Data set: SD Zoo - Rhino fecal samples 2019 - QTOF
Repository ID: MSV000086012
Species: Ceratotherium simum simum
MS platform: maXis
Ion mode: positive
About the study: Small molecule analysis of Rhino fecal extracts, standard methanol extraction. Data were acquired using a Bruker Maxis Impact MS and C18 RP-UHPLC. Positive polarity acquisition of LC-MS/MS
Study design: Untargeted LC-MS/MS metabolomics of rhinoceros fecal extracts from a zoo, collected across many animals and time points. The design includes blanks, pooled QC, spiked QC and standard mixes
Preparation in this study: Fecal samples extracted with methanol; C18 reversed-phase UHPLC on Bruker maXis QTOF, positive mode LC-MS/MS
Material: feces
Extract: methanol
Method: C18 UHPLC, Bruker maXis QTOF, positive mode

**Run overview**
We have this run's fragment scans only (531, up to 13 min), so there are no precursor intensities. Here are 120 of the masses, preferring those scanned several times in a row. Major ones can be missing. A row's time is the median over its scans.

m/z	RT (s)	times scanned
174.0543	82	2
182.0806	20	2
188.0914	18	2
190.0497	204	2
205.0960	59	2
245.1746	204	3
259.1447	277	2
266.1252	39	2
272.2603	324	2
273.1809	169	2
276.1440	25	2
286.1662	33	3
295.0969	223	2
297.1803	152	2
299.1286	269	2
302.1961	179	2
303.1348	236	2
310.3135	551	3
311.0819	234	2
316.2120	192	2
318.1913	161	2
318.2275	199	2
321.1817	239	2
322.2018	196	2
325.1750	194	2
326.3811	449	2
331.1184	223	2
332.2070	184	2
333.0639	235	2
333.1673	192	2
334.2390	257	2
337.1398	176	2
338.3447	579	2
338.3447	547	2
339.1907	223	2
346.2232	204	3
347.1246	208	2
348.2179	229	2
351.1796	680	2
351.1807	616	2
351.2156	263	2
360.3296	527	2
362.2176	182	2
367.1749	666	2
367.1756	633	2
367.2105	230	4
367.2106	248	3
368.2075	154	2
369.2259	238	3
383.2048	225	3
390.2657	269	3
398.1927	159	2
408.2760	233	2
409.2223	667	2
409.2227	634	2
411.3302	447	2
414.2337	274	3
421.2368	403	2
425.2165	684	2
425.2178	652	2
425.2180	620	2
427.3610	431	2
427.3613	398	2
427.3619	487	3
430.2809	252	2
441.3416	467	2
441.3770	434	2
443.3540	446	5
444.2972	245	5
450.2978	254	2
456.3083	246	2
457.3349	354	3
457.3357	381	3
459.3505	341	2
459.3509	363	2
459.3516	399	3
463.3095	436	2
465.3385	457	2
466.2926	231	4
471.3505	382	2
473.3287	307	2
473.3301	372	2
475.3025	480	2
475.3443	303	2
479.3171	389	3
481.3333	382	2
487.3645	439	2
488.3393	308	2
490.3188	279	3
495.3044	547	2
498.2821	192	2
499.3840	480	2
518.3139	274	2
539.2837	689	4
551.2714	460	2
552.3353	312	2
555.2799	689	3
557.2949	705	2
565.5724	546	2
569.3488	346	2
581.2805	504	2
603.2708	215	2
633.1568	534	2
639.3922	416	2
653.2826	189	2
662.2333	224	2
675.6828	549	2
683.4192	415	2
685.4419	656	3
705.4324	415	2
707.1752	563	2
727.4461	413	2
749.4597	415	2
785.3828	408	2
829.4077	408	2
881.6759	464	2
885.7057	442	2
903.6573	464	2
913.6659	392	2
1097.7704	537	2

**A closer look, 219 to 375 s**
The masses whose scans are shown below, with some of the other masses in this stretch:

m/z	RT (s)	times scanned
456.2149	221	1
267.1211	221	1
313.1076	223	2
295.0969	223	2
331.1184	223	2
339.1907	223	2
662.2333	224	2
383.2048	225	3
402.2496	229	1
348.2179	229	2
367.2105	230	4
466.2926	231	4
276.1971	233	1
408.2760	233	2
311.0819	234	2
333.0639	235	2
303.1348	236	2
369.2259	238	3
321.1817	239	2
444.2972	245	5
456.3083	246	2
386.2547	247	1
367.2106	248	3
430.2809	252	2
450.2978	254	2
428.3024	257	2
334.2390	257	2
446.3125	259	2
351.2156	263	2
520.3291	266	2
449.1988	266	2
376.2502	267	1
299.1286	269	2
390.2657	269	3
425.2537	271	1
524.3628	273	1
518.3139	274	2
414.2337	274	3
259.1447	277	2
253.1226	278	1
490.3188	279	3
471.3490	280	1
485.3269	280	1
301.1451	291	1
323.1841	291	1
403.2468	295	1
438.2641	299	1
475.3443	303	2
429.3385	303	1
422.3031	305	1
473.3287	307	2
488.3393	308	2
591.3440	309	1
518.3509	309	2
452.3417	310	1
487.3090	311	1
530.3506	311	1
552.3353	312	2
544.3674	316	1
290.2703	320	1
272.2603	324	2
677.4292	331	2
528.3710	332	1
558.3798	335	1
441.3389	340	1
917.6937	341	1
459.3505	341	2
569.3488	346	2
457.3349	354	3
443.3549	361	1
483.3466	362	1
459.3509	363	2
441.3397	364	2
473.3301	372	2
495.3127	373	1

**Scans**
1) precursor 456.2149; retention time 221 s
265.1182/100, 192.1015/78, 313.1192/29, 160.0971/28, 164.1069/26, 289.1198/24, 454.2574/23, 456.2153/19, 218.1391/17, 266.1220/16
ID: Ion formula probably C24H30N3O6+. Estimated probability 0.78.
Peak assignments:
- m/z 160.0971 C7H14NO3+
- m/z 164.1069 C10H14NO+
- m/z 192.1015 C11H14NO2+
- m/z 218.1391 C10H20NO4+
- m/z 265.1182 C13H17N2O4+
- m/z 456.2153 C24H30N3O6+ (precursor)

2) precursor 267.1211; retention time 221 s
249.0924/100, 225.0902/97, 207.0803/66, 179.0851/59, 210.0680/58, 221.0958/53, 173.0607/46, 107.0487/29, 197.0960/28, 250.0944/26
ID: Likely calcium adduct ion: CaC12H23N2S+. Estimated probability 0.60.

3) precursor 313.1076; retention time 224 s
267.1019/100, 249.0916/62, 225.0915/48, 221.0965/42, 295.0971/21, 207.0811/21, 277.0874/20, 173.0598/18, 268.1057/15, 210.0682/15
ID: Ion C18H17O5+, likely [M+H]+ of C18H16O5; structure open. Estimated probability 0.90.
Peak assignments:
- m/z 173.0598 C11H9O2+
- m/z 207.0811 C15H11O+
- m/z 221.0965 C16H13O+ (loss of C2H4O4)
- m/z 225.0915 C15H13O2+ (loss of C3H4O3)
- m/z 249.0916 C17H13O2+ (loss of CH2O2 + H2O)
- m/z 267.1019 C17H15O3+ (loss of CH2O2)
- m/z 277.0874 C18H13O3+ (loss of 2 H2O)
- m/z 295.0971 C18H15O4+ (loss of H2O)

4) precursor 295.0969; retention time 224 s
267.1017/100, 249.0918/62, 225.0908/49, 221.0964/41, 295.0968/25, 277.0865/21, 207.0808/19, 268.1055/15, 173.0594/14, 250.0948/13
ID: Comes out with scan 3, and the two masses fit one molecule, C18H16O5, as [M+H]+ there and [M+H-H2O]+ here. So this ion is probably C18H15O4+.
Peak assignments:
- m/z 173.0594 C11H9O2+
- m/z 207.0808 C15H11O+ (loss of C3H4O3)
- m/z 221.0964 C16H13O+ (loss of C2H2O3)
- m/z 225.0908 C15H13O2+ (loss of C3H2O2)
- m/z 249.0918 C17H13O2+ (loss of CH2O2)
- m/z 267.1017 C17H15O3+ (loss of CO)
- m/z 277.0865 C18H13O3+ (loss of H2O)
- m/z 295.0968 C18H15O4+ (precursor)

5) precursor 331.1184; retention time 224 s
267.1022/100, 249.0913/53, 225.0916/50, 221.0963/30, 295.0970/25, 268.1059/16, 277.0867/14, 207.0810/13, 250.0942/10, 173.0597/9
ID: Ion C18H19O6+, likely [M+H]+ of C18H18O6; structure open. Estimated probability 1.00.
Peak assignments:
- m/z 173.0597 C11H9O2+
- m/z 207.0810 C15H11O+
- m/z 221.0963 C16H13O+
- m/z 225.0916 C15H13O2+
- m/z 249.0913 C17H13O2+
- m/z 267.1022 C17H15O3+ (loss of CH2O2 + H2O)
- m/z 277.0867 C18H13O3+ (loss of 3 H2O)
- m/z 295.0970 C18H15O4+ (loss of 2 H2O)

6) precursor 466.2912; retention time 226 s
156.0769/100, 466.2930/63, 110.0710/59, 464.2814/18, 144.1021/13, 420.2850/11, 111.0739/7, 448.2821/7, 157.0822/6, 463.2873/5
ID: Ion formula probably C24H40N3O6+. Estimated probability 0.62.
Peak assignments:
- m/z 110.0710 C5H8N3+
- m/z 144.1021 C7H14NO2+
- m/z 156.0769 C6H10N3O2+
- m/z 420.2850 C23H38N3O4+ (loss of CH2O2)
- m/z 448.2821 C24H38N3O5+ (loss of H2O)
- m/z 466.2930 C24H40N3O6+ (precursor)

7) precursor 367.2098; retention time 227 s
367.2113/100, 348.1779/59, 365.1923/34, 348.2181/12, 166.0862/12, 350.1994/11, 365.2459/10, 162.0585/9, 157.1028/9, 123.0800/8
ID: Ion formula probably C18H32NaO6+. A better scan would help confirm this.

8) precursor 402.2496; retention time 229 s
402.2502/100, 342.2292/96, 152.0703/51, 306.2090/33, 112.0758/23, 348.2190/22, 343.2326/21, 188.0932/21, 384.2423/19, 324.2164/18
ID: Ion C20H36NO7+, likely [M+H]+ of C20H35NO7; structure open. Estimated probability 0.83.
Peak assignments:
- m/z 112.0758 C6H10NO+
- m/z 152.0703 C8H10NO2+
- m/z 188.0932 C8H14NO4+
- m/z 306.2090 C18H28NO3+
- m/z 324.2164 C18H30NO4+ (loss of C2H6O3)
- m/z 342.2292 C18H32NO5+ (loss of C2H4O2)
- m/z 348.2190 C20H30NO4+ (loss of 3 H2O)
- m/z 402.2502 C20H36NO7+ (precursor)

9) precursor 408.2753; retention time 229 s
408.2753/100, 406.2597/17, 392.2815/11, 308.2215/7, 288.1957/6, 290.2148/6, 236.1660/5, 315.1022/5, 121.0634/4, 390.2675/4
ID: Ion formula probably C23H38NO5+. Estimated probability 0.86.
Peak assignments:
- m/z 121.0634 C8H9O+
- m/z 236.1660 C14H22NO2+
- m/z 288.1957 C18H26NO2+
- m/z 308.2215 C18H30NO3+
- m/z 390.2675 C23H36NO4+ (loss of H2O)
- m/z 408.2753 C23H38NO5+ (precursor)
Candidates for C23H34O5 [M+NH4]+, with the chance of each:
- Mevastatin, CCC(C)C(=O)OC1CCC=C2C=CC(C)C(CCC3CC(O)CC(=O)O3)C21, p=0.11
- Gitoxigenin, CC12CCC(O)CC1CCC1C2CCC2(C)C(C3=CC(=O)OC3)C(O)CC12O, p=0.04
- something else, p=0.85

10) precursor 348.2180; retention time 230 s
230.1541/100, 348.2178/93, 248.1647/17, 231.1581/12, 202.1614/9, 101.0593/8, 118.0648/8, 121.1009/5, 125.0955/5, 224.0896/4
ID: Ion formula C20H30NO4+; adduct and structure open. Estimated probability 0.99.
Peak assignments:
- m/z 101.0593 C5H9O2+
- m/z 118.0648 C8H8N+
- m/z 121.1009 C9H13+
- m/z 125.0955 C8H13O+
- m/z 230.1541 C15H20NO+
- m/z 248.1647 C15H22NO2+
- m/z 348.2178 C20H30NO4+ (precursor)

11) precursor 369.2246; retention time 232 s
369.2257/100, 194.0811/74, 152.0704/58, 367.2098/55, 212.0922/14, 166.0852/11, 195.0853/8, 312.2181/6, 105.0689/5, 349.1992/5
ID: Ion formula probably C18H34NaO6+. A better scan would help confirm this.

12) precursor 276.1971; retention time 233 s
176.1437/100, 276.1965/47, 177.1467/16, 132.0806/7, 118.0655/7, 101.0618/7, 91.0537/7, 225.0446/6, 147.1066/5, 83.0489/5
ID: Ion formula C17H26NO2+; adduct and structure open. A better scan would help confirm this. Estimated probability 0.95.
Peak assignments:
- m/z 83.0489 C5H7O+
- m/z 91.0537 C7H7+
- m/z 118.0655 C8H8N+
- m/z 132.0806 C9H10N+
- m/z 176.1437 C12H18N+
- m/z 276.1965 C17H26NO2+ (precursor)

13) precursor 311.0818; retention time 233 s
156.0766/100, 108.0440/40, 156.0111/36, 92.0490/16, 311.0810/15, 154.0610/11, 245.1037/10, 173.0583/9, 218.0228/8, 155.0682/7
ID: Likely Sulfadimethoxine, COc1cc(NS(=O)(=O)c2ccc(N)cc2)nc(OC)n1 (C12H14N4O4S, [M+H]+). Estimated probability 0.79.
Peak assignments:
- m/z 92.0490 C6H6N+ from *c1ccc(N)cc1
- m/z 108.0440 C6H6NO+
- m/z 154.0610 C6H8N3O2+ from *Nc1cc(OC)nc(OC)n1
- m/z 156.0111 C6H6NO2S+ from *S(=O)(=O)c1ccc(N)cc1
- m/z 156.0766 C6H10N3O2+ from *Nc1cc(OC)nc(OC)n1
- m/z 218.0228 C6H8N3O4S+ from *S(=O)(=O)Nc1cc(OC)nc(OC)n1
- m/z 245.1037 C12H13N4O2+ (loss of H2O2S)
- m/z 311.0810 C12H15N4O4S+ (precursor)
Candidates for C12H14N4O4S [M+H]+, with the chance of each:
- Sulfadimethoxine, COc1cc(NS(=O)(=O)c2ccc(N)cc2)nc(OC)n1, p=0.79
- sulphamoprine, COc1cc(OC)nc(NS(=O)(=O)c2ccc(N)cc2)n1, p=0.09
- Sulfadoxine, COc1ncnc(NS(=O)(=O)c2ccc(N)cc2)c1OC, p=0.05
- something else, p=0.07

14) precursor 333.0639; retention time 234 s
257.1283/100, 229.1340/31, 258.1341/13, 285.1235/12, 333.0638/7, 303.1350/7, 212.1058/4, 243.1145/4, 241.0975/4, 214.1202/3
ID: Appears at about the same time as scan 13, and together they fit one molecule, C12H14N4O4S, as [M+H]+ there and [M+Na]+ here. That would make the ion C12H14N4NaO4S+.

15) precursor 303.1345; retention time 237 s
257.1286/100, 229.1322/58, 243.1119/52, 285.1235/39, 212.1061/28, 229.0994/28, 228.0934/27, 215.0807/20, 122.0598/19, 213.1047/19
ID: Ion C16H19N2O4+, likely [M+H]+ of C16H18N2O4; structure open. Estimated probability 0.90.
Peak assignments:
- m/z 122.0598 C7H8NO+
- m/z 212.1061 C14H14NO+ (loss of C2H5NO3)
- m/z 215.0807 C12H11N2O2+ (loss of C4H8O2)
- m/z 229.0994 C13H13N2O2+ (loss of C3H6O2)
- m/z 229.1322 C14H17N2O+ (loss of C2H2O3)
- m/z 243.1119 C14H15N2O2+ (loss of C2H4O2)
- m/z 257.1286 C15H17N2O2+ (loss of CH2O2)
- m/z 285.1235 C16H17N2O3+ (loss of H2O)
Candidates for C16H18N2O4 [M+H]+, with the chance of each:
- C=CC1=C(C)C(=O)NC1=CC1=C(C)C(CCC(=O)O)C(=O)N1, p=0.14
- C=CC1=C(C)C(=CC2=C(C)C(CCC(=O)O)C(=O)N2)NC1=O, p=0.13
- something else, p=0.73

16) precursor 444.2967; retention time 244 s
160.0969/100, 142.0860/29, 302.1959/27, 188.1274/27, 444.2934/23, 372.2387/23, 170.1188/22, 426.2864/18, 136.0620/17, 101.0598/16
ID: Ion formula probably C23H42NO7+. A better scan would help confirm this. Estimated probability 0.89.
Peak assignments:
- m/z 101.0598 C5H9O2+
- m/z 136.0620 C4H10NO4+
- m/z 142.0860 C7H12NO2+
- m/z 160.0969 C7H14NO3+
- m/z 170.1188 C9H16NO2+
- m/z 188.1274 C9H18NO3+
- m/z 302.1959 C15H28NO5+
- m/z 372.2387 C19H34NO6+ (loss of C4H8O)
- m/z 426.2864 C23H40NO6+ (loss of H2O)
- m/z 444.2934 C23H42NO7+ (precursor)

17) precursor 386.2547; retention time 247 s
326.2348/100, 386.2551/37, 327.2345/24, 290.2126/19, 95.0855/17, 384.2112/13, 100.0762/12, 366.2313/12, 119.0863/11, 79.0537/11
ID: Ion formula probably C20H36NO6+. Estimated probability 0.80.
Peak assignments:
- m/z 79.0537 C6H7+
- m/z 95.0855 C7H11+
- m/z 100.0762 C5H10NO+
- m/z 119.0863 C9H11+
- m/z 290.2126 C18H28NO2+
- m/z 326.2348 C18H32NO4+ (loss of C2H4O2)
- m/z 386.2551 C20H36NO6+ (precursor)

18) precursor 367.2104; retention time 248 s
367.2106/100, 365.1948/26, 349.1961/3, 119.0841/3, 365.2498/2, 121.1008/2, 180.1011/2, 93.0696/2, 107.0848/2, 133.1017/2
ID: Ion formula probably C18H32NaO6+. A better scan would help confirm this.

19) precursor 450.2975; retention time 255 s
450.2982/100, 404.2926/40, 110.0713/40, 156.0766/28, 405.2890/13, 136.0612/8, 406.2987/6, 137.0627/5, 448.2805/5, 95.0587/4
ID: Ion C24H40N3O5+, likely [M+H]+ of C24H39N3O5; structure open. Estimated probability 0.76. Class: Carboxylic acids and derivatives.
Peak assignments:
- m/z 95.0587 C5H7N2+
- m/z 110.0713 C5H8N3+
- m/z 136.0612 C4H10NO4+
- m/z 156.0766 C6H10N3O2+
- m/z 404.2926 C23H38N3O3+ (loss of CH2O2)
- m/z 450.2982 C24H40N3O5+ (precursor)

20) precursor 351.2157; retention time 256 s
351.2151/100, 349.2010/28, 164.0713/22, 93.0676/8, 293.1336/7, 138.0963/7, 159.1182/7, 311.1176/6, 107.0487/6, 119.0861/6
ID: Ion formula probably C20H31O5+.

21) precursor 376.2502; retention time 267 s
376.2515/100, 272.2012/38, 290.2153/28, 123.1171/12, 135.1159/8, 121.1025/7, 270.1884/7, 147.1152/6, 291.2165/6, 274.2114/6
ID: Ion formula probably C22H34NO4+. Estimated probability 0.68.
Peak assignments:
- m/z 121.1025 C9H13+
- m/z 123.1171 C9H15+
- m/z 135.1159 C10H15+
- m/z 147.1152 C11H15+
- m/z 272.2012 C18H26NO+
- m/z 376.2515 C22H34NO4+ (precursor)

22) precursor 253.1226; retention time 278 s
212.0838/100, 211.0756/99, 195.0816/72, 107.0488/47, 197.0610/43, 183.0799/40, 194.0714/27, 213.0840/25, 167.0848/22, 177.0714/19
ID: Ion formula probably C17H17O2+. Estimated probability 0.89.
Peak assignments:
- m/z 107.0488 C7H7O+
- m/z 167.0848 C13H11+ (loss of C4H6O2)
- m/z 177.0714 C14H9+ (loss of C3H8O2)
- m/z 183.0799 C13H11O+ (loss of C4H6O)
- m/z 195.0816 C14H11O+ (loss of C3H6O)
- m/z 197.0610 C13H9O2+ (loss of C4H8)
- m/z 211.0756 C14H11O2+ (loss of C3H6)

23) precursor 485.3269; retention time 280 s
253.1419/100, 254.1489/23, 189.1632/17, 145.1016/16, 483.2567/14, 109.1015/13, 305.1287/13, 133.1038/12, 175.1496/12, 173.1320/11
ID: Ion formula probably C30H45O5+. Estimated probability 0.57.
Peak assignments:
- m/z 109.1015 C8H13+
- m/z 145.1016 C11H13+
- m/z 173.1320 C13H17+
- m/z 175.1496 C13H19+
- m/z 189.1632 C14H21+
- m/z 253.1419 C14H21O4+

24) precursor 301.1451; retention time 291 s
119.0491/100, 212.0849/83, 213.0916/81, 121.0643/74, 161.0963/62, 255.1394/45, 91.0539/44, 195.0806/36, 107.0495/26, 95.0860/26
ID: Ion formula probably C18H21O4+. Estimated probability 0.69.
Peak assignments:
- m/z 91.0539 C7H7+
- m/z 95.0860 C7H11+
- m/z 107.0495 C7H7O+
- m/z 119.0491 C8H7O+
- m/z 121.0643 C8H9O+
- m/z 161.0963 C11H13O+
- m/z 195.0806 C14H11O+
- m/z 213.0916 C14H13O2+ (loss of C4H8O2)
- m/z 255.1394 C17H19O2+ (loss of CH2O2)
Candidates for C18H20O4 [M+H]+, with the chance of each:
- 2-(4-hydroxyphenyl)-3-(3-propoxyphenyl)propanoic acid, CCCOc1cccc(CC(C(=O)O)c2ccc(O)cc2)c1, p=0.07
- 2-(4-hydroxyphenyl)-3-(2-propoxyphenyl)propanoic acid, CCCOc1ccccc1CC(C(=O)O)c1ccc(O)cc1, p=0.04
- 2-(3-hydroxyphenyl)-3-(2-propoxyphenyl)propanoic acid, CCCOc1ccccc1CC(C(=O)O)c1cccc(O)c1, p=0.04
- something else, p=0.85

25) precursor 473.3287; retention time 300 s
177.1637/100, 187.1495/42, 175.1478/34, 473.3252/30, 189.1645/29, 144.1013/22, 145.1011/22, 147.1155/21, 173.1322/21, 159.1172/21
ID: Ion formula C29H45O5+; adduct and structure open. Estimated probability 0.95.
Peak assignments:
- m/z 145.1011 C11H13+
- m/z 147.1155 C11H15+
- m/z 159.1172 C12H15+
- m/z 173.1322 C13H17+
- m/z 175.1478 C13H19+
- m/z 177.1637 C13H21+
- m/z 187.1495 C14H19+
- m/z 189.1645 C14H21+
- m/z 473.3252 C29H45O5+ (precursor)

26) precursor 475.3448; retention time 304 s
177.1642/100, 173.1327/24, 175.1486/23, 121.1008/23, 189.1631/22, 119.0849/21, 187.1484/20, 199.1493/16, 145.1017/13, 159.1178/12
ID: Ion C29H47O5+, likely [M+H]+ of C29H46O5; structure open. Estimated probability 0.92.
Peak assignments:
- m/z 119.0849 C9H11+
- m/z 121.1008 C9H13+
- m/z 145.1017 C11H13+
- m/z 159.1178 C12H15+
- m/z 173.1327 C13H17+
- m/z 175.1486 C13H19+
- m/z 177.1642 C13H21+
- m/z 187.1484 C14H19+
- m/z 189.1631 C14H21+
- m/z 199.1493 C15H19+

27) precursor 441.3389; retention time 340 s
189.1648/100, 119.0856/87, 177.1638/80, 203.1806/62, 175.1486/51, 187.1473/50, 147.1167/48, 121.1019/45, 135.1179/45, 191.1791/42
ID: Ion formula probably C29H45O3+. This ion alone may not settle the call. Estimated probability 0.78.
Peak assignments:
- m/z 119.0856 C9H11+
- m/z 121.1019 C9H13+
- m/z 135.1179 C10H15+
- m/z 147.1167 C11H15+
- m/z 175.1486 C13H19+
- m/z 177.1638 C13H21+
- m/z 187.1473 C14H19+
- m/z 189.1648 C14H21+
- m/z 191.1791 C14H23+
- m/z 203.1806 C15H23+

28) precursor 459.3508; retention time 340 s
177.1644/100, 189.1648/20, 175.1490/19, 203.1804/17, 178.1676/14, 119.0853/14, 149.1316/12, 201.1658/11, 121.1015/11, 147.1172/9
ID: Ion C29H47O4+, likely [M+H]+ of C29H46O4; structure open. Estimated probability 0.93.
Peak assignments:
- m/z 119.0853 C9H11+
- m/z 121.1015 C9H13+
- m/z 147.1172 C11H15+
- m/z 149.1316 C11H17+
- m/z 175.1490 C13H19+
- m/z 177.1644 C13H21+
- m/z 189.1648 C14H21+
- m/z 203.1804 C15H23+

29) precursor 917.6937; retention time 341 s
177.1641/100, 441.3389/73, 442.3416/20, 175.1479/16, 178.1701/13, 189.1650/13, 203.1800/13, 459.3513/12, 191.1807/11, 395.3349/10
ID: Elutes with scan 28, and together they fit one molecule, C29H46O4, as [M+H]+ there and [2M+H]+ here. The ion is then C58H93O8+.
Peak assignments:
- m/z 175.1479 C13H19+
- m/z 177.1641 C13H21+
- m/z 189.1650 C14H21+
- m/z 191.1807 C14H23+
- m/z 203.1800 C15H23+
- m/z 441.3389 C29H45O3+
- m/z 459.3513 C29H47O4+

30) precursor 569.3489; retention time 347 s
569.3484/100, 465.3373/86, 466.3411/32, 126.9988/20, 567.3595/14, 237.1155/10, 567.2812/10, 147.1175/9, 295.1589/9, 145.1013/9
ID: Ion formula probably C32H50NaO7+. A better scan would help confirm this. Estimated probability 0.72.
Peak assignments:
- m/z 126.9988 C3H4NaO4+
- m/z 145.1013 C11H13+
- m/z 147.1175 C11H15+
- m/z 569.3484 C32H50NaO7+ (precursor)

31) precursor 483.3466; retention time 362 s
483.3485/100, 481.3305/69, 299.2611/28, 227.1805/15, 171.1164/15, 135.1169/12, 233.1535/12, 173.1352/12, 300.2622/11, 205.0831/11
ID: Ion formula probably C29H48NaO4+. This ion alone may not settle the call. Estimated probability 0.65.
Peak assignments:
- m/z 135.1169 C10H15+
- m/z 171.1164 C13H15+
- m/z 227.1805 C17H23+
- m/z 299.2611 C18H35O3+
- m/z 483.3485 C29H48NaO4+ (precursor)

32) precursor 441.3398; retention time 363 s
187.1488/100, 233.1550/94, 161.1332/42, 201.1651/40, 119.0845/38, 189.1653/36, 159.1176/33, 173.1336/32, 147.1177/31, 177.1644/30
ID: Ion formula C29H45O3+; adduct and structure open. Estimated probability 1.00.
Peak assignments:
- m/z 119.0845 C9H11+
- m/z 147.1177 C11H15+
- m/z 159.1176 C12H15+
- m/z 161.1332 C12H17+
- m/z 173.1336 C13H17+
- m/z 177.1644 C13H21+
- m/z 187.1488 C14H19+
- m/z 189.1653 C14H21+
- m/z 201.1651 C15H21+
- m/z 233.1550 C15H21O2+

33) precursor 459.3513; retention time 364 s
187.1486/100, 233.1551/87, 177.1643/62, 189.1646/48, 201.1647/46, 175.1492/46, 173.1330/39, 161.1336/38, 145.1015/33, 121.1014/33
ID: Ion C29H47O4+, likely [M+H]+ of C29H46O4; structure open. Estimated probability 0.98.
Peak assignments:
- m/z 121.1014 C9H13+
- m/z 145.1015 C11H13+
- m/z 161.1336 C12H17+
- m/z 173.1330 C13H17+
- m/z 175.1492 C13H19+
- m/z 177.1643 C13H21+
- m/z 187.1486 C14H19+
- m/z 189.1646 C14H21+
- m/z 201.1647 C15H21+
- m/z 233.1551 C15H21O2+

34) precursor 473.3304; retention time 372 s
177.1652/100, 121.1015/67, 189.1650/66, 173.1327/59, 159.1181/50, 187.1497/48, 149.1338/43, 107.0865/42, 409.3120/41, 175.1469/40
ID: Ion C29H45O5+, likely [M+H]+ of C29H44O5; structure open. Estimated probability 0.91.
Peak assignments:
- m/z 107.0865 C8H11+
- m/z 121.1015 C9H13+
- m/z 149.1338 C11H17+
- m/z 159.1181 C12H15+
- m/z 173.1327 C13H17+
- m/z 175.1469 C13H19+
- m/z 177.1652 C13H21+
- m/z 187.1497 C14H19+
- m/z 189.1650 C14H21+
- m/z 409.3120 C28H41O2+ (loss of CH2O2 + H2O)

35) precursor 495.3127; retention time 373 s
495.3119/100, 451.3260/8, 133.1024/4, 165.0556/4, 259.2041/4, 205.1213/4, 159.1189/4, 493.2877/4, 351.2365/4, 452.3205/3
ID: Comes out with scan 34, and the two masses fit one molecule, C29H44O5, as [M+H]+ there and [M+Na]+ here. That would make the ion C29H44NaO5+.

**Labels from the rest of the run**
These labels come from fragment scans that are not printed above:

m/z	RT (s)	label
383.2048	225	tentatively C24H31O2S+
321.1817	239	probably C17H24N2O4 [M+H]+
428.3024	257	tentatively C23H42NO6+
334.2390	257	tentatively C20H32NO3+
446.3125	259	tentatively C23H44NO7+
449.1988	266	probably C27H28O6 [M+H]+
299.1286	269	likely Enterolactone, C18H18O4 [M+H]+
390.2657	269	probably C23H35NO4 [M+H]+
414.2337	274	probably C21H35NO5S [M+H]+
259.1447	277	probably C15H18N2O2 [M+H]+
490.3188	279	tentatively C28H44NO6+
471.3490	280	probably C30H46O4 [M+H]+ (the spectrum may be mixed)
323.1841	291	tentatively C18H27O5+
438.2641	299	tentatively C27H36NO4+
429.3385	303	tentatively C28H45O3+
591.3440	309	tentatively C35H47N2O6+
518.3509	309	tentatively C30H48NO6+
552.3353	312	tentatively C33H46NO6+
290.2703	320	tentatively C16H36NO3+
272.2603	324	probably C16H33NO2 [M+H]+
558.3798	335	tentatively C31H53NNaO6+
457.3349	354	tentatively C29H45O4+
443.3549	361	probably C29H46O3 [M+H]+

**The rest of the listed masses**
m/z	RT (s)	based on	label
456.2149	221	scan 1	tentatively C24H30N3O6+
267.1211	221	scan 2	probably a calcium adduct ion
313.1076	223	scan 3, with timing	probably [M+H-H2O]+ of the molecule that gives 331.1184 (C18H18O6)
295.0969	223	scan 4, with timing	probably [M+H-2H2O]+ of the molecule that gives 331.1184 (C18H18O6)
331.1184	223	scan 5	probably C18H18O6 [M+H]+
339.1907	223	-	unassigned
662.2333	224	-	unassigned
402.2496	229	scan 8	probably C20H35NO7 [M+H]+
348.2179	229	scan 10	C20H30NO4+
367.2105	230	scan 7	tentatively C18H32NaO6+
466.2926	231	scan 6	tentatively C24H40N3O6+
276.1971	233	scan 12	probably C17H26NO2+
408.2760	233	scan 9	tentatively C23H38NO5+
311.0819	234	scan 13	likely Sulfadimethoxine, C12H14N4O4S [M+H]+, often an added standard
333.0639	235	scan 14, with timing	probably [M+Na]+ of the molecule that gives 311.0819 (likely Sulfadimethoxine), often an added standard
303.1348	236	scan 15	probably C16H18N2O4 [M+H]+
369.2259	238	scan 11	tentatively C18H34NaO6+
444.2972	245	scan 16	tentatively C23H42NO7+
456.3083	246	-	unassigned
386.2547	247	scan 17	tentatively C20H36NO6+
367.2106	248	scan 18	tentatively C18H32NaO6+
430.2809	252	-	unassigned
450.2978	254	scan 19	probably C24H39N3O5 [M+H]+
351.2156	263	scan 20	tentatively C20H31O5+
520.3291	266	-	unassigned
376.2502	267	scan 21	tentatively C22H34NO4+
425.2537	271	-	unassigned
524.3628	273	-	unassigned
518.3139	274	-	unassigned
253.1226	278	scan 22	tentatively C17H17O2+
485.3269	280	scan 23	tentatively C30H45O5+
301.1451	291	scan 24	tentatively C18H21O4+
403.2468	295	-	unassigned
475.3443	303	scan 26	probably C29H46O5 [M+H]+
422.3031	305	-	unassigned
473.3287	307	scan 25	C29H45O5+
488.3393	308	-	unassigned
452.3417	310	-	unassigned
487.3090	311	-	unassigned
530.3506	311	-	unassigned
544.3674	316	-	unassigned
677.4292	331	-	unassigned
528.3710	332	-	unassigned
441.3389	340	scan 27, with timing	probably [M+H-H2O]+ of the molecule that gives 459.3505 (C29H46O4)
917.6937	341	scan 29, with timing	probably [2M+H]+ of the molecule that gives 459.3505 (C29H46O4)
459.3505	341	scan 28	probably C29H46O4 [M+H]+
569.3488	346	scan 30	tentatively C32H50NaO7+
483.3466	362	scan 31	tentatively C29H48NaO4+
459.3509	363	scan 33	probably C29H46O4 [M+H]+
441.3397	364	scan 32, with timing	probably [M+H-H2O]+ of the molecule that gives 459.3509 (C29H46O4)
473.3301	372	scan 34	probably C29H44O5 [M+H]+
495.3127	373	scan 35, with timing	probably [M+Na]+ of the molecule that gives 473.3301 (C29H44O5)

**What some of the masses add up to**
- At 223 s, 3 masses probably come from one molecule, C18H18O6: 331.1184 [M+H]+, 313.1076 [M+H-H2O]+ and 295.0969 [M+H-2H2O]+.
- At 234 s, 2 masses probably come from one molecule, likely Sulfadimethoxine (C12H14N4O4S), often an added standard: 311.0819 [M+H]+ and 333.0639 [M+Na]+.
- At 341 s, 3 masses probably come from one molecule, C29H46O4: 459.3505 [M+H]+, 441.3389 [M+H-H2O]+ and 917.6937 [2M+H]+.
- At 363 s, 2 masses probably come from one molecule, C29H46O4: 459.3509 [M+H]+ and 441.3397 [M+H-H2O]+.
- At 372 s, 2 masses probably come from one molecule, C29H44O5: 473.3301 [M+H]+ and 495.3127 [M+Na]+.